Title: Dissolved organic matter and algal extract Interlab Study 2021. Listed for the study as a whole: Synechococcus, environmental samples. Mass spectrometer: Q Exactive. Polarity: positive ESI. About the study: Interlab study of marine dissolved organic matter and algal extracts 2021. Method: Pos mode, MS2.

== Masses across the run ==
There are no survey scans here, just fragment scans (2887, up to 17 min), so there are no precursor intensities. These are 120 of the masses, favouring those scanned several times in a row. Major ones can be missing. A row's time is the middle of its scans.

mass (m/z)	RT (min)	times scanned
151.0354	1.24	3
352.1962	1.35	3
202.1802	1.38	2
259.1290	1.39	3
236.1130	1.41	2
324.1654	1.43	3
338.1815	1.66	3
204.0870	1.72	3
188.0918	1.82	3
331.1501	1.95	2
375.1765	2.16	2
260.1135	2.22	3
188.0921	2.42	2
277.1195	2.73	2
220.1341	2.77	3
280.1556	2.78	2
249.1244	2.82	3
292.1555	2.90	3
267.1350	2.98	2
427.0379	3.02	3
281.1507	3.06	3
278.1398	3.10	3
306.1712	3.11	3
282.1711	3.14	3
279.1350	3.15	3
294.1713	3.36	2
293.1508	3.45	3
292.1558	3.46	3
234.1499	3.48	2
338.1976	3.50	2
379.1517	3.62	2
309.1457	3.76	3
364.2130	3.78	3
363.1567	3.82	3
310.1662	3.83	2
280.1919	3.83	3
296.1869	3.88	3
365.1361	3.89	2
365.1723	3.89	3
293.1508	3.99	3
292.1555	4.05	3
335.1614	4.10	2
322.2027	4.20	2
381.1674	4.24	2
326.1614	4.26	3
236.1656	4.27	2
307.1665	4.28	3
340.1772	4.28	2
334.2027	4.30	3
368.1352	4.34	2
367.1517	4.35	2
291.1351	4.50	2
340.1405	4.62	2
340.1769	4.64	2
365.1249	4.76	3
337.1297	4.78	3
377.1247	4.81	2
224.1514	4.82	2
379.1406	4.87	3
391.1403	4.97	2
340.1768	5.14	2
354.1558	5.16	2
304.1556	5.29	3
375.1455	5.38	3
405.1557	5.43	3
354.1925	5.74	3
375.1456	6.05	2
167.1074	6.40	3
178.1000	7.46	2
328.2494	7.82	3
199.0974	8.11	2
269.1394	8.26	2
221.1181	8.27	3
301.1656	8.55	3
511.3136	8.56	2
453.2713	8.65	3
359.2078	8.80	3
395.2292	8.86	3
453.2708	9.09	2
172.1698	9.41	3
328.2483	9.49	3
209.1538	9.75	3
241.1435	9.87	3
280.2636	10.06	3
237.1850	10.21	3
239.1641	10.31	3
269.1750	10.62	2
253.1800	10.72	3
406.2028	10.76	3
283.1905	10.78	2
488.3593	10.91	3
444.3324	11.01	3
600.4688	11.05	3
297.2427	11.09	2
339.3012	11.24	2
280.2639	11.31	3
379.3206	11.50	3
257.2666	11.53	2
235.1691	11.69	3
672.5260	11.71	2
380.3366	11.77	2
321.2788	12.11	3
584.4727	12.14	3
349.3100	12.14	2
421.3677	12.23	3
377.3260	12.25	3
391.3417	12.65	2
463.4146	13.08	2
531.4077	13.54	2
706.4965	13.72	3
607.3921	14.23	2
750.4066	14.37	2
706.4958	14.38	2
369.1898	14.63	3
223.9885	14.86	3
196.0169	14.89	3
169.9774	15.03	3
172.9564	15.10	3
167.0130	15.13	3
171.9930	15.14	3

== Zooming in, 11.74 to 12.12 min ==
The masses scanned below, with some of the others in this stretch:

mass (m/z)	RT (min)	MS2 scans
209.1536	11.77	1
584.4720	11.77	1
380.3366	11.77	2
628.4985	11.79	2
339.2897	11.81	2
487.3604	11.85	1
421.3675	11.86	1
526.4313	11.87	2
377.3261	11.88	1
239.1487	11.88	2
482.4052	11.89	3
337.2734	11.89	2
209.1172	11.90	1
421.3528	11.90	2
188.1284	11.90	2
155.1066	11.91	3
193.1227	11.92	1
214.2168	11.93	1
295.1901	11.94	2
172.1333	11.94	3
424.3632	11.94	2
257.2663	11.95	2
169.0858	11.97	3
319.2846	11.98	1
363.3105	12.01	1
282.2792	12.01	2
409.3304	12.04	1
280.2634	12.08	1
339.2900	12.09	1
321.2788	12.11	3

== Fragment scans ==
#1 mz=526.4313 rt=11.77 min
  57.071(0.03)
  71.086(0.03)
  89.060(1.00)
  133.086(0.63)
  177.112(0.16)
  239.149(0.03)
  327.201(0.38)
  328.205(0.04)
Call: Likely formula C27H56O8 ([M+NH4]+, ion C27H60NO8+). Class: Organooxygen compounds.
Structure candidates for C27H56O8 [M+NH4]+, most likely first: CCCCCCCCCCCCCOCCOCCOCCOCCOCCOCCOCCO (19%) | CCCCCCCCCCCC(C)OCCOCCOCCOCCOCCOCCOCCO (in silico) (10%) | not listed (71%)

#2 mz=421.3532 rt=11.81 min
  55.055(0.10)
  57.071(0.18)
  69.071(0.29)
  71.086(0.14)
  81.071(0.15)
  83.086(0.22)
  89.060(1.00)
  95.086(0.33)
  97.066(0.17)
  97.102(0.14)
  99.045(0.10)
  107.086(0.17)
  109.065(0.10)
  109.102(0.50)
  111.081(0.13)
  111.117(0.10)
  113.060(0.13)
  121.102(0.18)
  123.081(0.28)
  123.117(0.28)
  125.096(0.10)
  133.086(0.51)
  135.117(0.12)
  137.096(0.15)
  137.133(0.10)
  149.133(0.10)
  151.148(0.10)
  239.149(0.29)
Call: Ion formula C23H49O6+; adduct and structure open. Another ion of the same compound would help confirm this.

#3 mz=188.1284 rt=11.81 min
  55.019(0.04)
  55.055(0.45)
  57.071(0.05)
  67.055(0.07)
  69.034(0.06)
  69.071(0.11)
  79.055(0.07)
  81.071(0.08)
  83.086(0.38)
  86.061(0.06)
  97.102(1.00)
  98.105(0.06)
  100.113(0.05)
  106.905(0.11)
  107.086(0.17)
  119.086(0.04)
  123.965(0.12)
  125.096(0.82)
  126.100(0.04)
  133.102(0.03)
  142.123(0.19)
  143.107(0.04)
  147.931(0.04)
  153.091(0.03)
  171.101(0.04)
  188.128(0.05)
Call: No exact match. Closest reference: Azelaic acid, O=C(O)CCCCCCCC(=O)O ([M+H]+ 189.1121), shifted by -0.9840 (+HN -O). Ion C9H18NO3+, neutral C9H17NO3. Suggests O replaced by NH (such as acid to amide). Treat the relationship as a lead only.

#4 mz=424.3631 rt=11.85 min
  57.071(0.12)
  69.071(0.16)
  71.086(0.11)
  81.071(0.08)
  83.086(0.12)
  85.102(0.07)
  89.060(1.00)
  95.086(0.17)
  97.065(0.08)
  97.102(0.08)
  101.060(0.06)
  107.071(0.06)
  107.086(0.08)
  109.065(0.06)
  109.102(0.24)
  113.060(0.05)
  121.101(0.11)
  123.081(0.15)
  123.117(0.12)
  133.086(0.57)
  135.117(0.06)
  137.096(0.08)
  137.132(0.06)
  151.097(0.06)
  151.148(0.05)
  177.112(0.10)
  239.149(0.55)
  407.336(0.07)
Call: Likely Laureth-5, CCCCCCCCCCCCOCCOCCOCCOCCOCCO or a close isomer (C22H46O6, [M+NH4]+). Class: Organooxygen compounds.
Structure candidates for C22H46O6 [M+NH4]+, most likely first: Laureth-5, CCCCCCCCCCCCOCCOCCOCCOCCOCCO (18%) | CCCCCCCCCCC(C)OCCOCCOCCOCCOCCO (8%) | CCCCCCCCCC(CC)OCCOCCOCCOCCOCCO (5%) | not listed (69%)

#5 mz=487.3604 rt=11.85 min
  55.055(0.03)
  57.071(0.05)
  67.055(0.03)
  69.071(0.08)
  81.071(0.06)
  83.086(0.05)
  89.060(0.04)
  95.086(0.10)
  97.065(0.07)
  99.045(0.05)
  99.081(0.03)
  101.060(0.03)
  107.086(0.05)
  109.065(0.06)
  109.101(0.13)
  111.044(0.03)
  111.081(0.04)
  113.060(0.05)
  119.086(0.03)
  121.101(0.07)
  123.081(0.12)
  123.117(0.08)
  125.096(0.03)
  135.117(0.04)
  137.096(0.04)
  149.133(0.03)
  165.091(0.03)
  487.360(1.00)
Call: Likely formula C25H52O7 ([M+Na]+, ion C25H52NaO7+). Another ion of the same compound would help confirm this.

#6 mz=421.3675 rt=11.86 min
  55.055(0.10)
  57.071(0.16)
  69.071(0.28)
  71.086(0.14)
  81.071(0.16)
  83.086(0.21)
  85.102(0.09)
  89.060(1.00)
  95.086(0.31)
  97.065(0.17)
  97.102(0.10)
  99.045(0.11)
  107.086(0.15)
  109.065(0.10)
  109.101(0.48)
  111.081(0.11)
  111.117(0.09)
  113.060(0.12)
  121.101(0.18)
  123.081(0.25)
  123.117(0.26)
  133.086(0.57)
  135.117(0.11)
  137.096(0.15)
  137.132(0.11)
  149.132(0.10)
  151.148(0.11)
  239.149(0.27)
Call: Likely formula C27H48O3 ([M+H]+, ion C27H49O3+).

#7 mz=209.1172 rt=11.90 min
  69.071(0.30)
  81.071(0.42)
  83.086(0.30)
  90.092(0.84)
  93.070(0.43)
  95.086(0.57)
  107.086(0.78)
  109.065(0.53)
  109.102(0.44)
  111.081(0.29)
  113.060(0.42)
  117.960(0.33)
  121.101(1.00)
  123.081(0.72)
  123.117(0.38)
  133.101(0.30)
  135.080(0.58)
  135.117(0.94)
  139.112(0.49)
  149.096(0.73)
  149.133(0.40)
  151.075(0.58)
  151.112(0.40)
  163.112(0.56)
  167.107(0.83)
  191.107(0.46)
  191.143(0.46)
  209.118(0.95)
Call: Ion formula C12H17O3+; adduct and structure open.

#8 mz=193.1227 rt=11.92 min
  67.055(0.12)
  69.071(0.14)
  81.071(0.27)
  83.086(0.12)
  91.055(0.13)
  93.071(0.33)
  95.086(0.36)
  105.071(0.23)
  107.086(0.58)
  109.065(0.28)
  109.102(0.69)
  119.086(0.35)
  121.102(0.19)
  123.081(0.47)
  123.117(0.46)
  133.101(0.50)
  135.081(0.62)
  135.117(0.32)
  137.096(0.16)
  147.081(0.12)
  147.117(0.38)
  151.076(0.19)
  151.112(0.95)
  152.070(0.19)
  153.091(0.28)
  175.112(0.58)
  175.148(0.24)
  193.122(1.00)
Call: Ion formula C12H17O2+; adduct and structure open.

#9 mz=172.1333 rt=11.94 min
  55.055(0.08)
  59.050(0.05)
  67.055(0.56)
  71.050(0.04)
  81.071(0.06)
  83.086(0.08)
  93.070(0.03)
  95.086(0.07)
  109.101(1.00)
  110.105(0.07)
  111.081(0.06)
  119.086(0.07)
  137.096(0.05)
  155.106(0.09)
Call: Ion formula C9H18NO2+; adduct and structure open.

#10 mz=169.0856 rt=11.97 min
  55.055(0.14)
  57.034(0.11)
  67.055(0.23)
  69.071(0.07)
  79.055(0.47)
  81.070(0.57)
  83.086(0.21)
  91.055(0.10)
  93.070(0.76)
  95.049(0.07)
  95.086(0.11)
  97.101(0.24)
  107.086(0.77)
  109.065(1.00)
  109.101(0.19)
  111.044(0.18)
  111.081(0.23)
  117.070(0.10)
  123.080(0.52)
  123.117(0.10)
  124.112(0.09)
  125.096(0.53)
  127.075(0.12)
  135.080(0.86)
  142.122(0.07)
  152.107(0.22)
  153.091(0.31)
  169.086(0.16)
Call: Ion formula C9H13O3+; adduct and structure open.

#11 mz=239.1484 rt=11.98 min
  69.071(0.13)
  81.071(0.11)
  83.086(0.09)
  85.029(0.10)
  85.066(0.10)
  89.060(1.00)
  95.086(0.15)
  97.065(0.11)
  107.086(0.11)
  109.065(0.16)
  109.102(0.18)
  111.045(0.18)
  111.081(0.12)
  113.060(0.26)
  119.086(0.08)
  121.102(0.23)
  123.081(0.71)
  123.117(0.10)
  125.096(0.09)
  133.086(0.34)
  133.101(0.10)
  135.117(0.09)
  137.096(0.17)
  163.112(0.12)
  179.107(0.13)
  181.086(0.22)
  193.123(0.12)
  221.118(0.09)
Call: Tentatively pentaethylene glycol, OCCOCCOCCOCCOCCO (C10H22O6, [M+H]+).
Structure candidates for C10H22O6 [M+H]+, most likely first: pentaethylene glycol, OCCOCCOCCOCCOCCO (57%) | not listed (43%)

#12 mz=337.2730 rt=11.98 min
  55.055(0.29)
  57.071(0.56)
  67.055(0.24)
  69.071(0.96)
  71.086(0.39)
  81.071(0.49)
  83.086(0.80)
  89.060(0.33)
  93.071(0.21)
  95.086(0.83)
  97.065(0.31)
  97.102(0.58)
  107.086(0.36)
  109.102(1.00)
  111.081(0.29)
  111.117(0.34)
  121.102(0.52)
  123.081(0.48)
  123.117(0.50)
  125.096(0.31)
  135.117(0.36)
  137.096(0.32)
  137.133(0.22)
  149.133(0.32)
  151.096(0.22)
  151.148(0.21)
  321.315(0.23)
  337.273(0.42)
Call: Tentative composition C21H37O3+.

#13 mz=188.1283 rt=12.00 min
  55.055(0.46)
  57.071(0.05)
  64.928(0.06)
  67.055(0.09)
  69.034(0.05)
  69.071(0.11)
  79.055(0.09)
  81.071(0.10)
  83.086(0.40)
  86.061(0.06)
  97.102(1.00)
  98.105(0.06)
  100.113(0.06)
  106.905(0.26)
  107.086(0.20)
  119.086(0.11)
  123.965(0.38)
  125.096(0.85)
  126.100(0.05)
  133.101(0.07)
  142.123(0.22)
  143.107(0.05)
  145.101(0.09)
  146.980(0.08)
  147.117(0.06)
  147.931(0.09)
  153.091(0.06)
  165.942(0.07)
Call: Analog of Azelaic acid (O=C(O)CCCCCCCC(=O)O); mass difference -0.9840, +HN -O. Ion C9H18NO3+, neutral C9H17NO3. Treat the relationship as a lead only.

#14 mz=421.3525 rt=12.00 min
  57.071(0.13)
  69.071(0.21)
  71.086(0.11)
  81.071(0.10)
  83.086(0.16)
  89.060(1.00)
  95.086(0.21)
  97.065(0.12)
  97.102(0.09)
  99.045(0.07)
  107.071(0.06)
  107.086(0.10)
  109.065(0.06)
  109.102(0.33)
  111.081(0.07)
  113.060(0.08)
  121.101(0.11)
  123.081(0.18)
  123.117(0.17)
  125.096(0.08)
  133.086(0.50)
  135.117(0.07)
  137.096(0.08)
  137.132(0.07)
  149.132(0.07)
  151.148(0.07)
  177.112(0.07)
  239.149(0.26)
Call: Likely formula C23H48O6 ([M+H]+, ion C23H49O6+). Class: Organooxygen compounds.

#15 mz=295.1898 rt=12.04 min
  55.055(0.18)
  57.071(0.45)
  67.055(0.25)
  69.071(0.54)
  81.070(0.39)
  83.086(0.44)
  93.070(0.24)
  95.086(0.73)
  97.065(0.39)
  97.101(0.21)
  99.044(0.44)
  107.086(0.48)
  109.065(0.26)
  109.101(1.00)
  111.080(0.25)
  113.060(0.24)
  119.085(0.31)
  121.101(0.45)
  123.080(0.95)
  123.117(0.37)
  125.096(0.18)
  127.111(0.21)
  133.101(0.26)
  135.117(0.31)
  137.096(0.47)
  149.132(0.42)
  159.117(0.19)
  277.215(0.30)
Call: Losses from the precursor: C6H10O4 to 149.132. Likely formula C17H26O4 ([M+H]+, ion C17H27O4+).

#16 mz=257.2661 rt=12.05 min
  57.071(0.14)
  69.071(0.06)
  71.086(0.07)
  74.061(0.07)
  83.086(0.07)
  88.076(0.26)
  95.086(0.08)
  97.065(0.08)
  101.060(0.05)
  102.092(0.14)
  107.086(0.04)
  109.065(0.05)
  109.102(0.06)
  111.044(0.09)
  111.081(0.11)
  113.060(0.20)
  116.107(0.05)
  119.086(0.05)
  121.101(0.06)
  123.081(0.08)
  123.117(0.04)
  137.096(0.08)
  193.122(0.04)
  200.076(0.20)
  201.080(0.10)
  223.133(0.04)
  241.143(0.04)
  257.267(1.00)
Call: Tentative composition C16H34NO+. What was isolated is the M+1 isotope of that ion.

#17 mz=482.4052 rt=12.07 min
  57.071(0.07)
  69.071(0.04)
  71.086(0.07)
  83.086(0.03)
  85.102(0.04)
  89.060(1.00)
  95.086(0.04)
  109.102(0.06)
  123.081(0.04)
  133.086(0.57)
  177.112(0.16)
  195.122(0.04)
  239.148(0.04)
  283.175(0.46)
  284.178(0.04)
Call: Likely formula C25H52O7 ([M+NH4]+, ion C25H56NO7+).
Structure candidates for C25H52O7 [M+NH4]+, most likely first: CCCCCCCCCCCCCOCCOCCOCCOCCOCCOCCO (13%) | CCCCCCCCCCCC(C)OCCOCCOCCOCCOCCOCCO (in silico) (7%) | not listed (80%)

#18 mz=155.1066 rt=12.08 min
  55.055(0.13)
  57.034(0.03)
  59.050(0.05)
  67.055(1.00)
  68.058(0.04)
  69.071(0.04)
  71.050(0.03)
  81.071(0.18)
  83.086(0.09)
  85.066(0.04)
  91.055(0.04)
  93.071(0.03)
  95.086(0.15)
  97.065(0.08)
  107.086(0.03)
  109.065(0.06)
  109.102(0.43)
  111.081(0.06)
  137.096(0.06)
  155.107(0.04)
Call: Ion formula C9H15O2+; adduct and structure open.

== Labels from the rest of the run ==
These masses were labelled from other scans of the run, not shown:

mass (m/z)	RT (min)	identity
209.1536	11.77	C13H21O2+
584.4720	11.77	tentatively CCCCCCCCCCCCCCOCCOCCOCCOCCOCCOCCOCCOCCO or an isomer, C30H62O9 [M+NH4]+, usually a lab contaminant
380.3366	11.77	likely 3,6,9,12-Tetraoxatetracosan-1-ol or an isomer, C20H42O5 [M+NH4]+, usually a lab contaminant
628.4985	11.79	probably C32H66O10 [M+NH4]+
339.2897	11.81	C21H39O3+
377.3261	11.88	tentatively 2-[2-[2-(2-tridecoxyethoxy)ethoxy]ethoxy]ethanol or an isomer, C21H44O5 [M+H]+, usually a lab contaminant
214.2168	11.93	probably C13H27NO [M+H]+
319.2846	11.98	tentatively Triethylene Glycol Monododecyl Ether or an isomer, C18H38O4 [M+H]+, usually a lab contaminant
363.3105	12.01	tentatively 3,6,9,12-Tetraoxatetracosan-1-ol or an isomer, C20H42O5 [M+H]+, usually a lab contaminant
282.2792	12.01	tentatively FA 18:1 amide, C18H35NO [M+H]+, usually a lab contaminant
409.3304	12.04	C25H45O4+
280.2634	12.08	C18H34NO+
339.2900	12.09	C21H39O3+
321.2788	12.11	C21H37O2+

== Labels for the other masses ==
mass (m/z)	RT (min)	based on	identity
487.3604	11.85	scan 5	probably C25H52O7 [M+Na]+
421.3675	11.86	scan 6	probably C27H48O3 [M+H]+
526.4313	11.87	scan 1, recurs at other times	probably C27H56O8 [M+NH4]+ (perhaps background, or a peak's tail)
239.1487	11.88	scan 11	tentatively pentaethylene glycol, C10H22O6 [M+H]+, usually a lab contaminant
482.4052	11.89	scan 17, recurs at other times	probably C25H52O7 [M+NH4]+ (perhaps background, or a peak's tail)
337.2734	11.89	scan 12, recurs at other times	tentatively C21H37O3+ (perhaps background, or a peak's tail)
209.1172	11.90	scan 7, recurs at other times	C12H17O3+ (perhaps background, or a peak's tail)
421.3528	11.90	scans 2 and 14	probably C23H48O6 [M+H]+
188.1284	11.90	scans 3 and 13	probably C9H17NO3 [M+H]+
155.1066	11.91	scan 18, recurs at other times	C9H15O2+ (perhaps background, or a peak's tail)
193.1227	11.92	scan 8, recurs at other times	C12H17O2+ (perhaps background, or a peak's tail)
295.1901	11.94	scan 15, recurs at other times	probably C17H26O4 [M+H]+ (perhaps background, or a peak's tail)
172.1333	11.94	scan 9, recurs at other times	C9H18NO2+ (perhaps background, or a peak's tail)
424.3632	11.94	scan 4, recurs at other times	likely Laureth-5 or an isomer, C22H46O6 [M+NH4]+, usually a lab contaminant (perhaps background, or a peak's tail)
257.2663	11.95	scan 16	perhaps an isotope peak of C16H34NO+
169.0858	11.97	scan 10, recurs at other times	C9H13O3+ (perhaps background, or a peak's tail)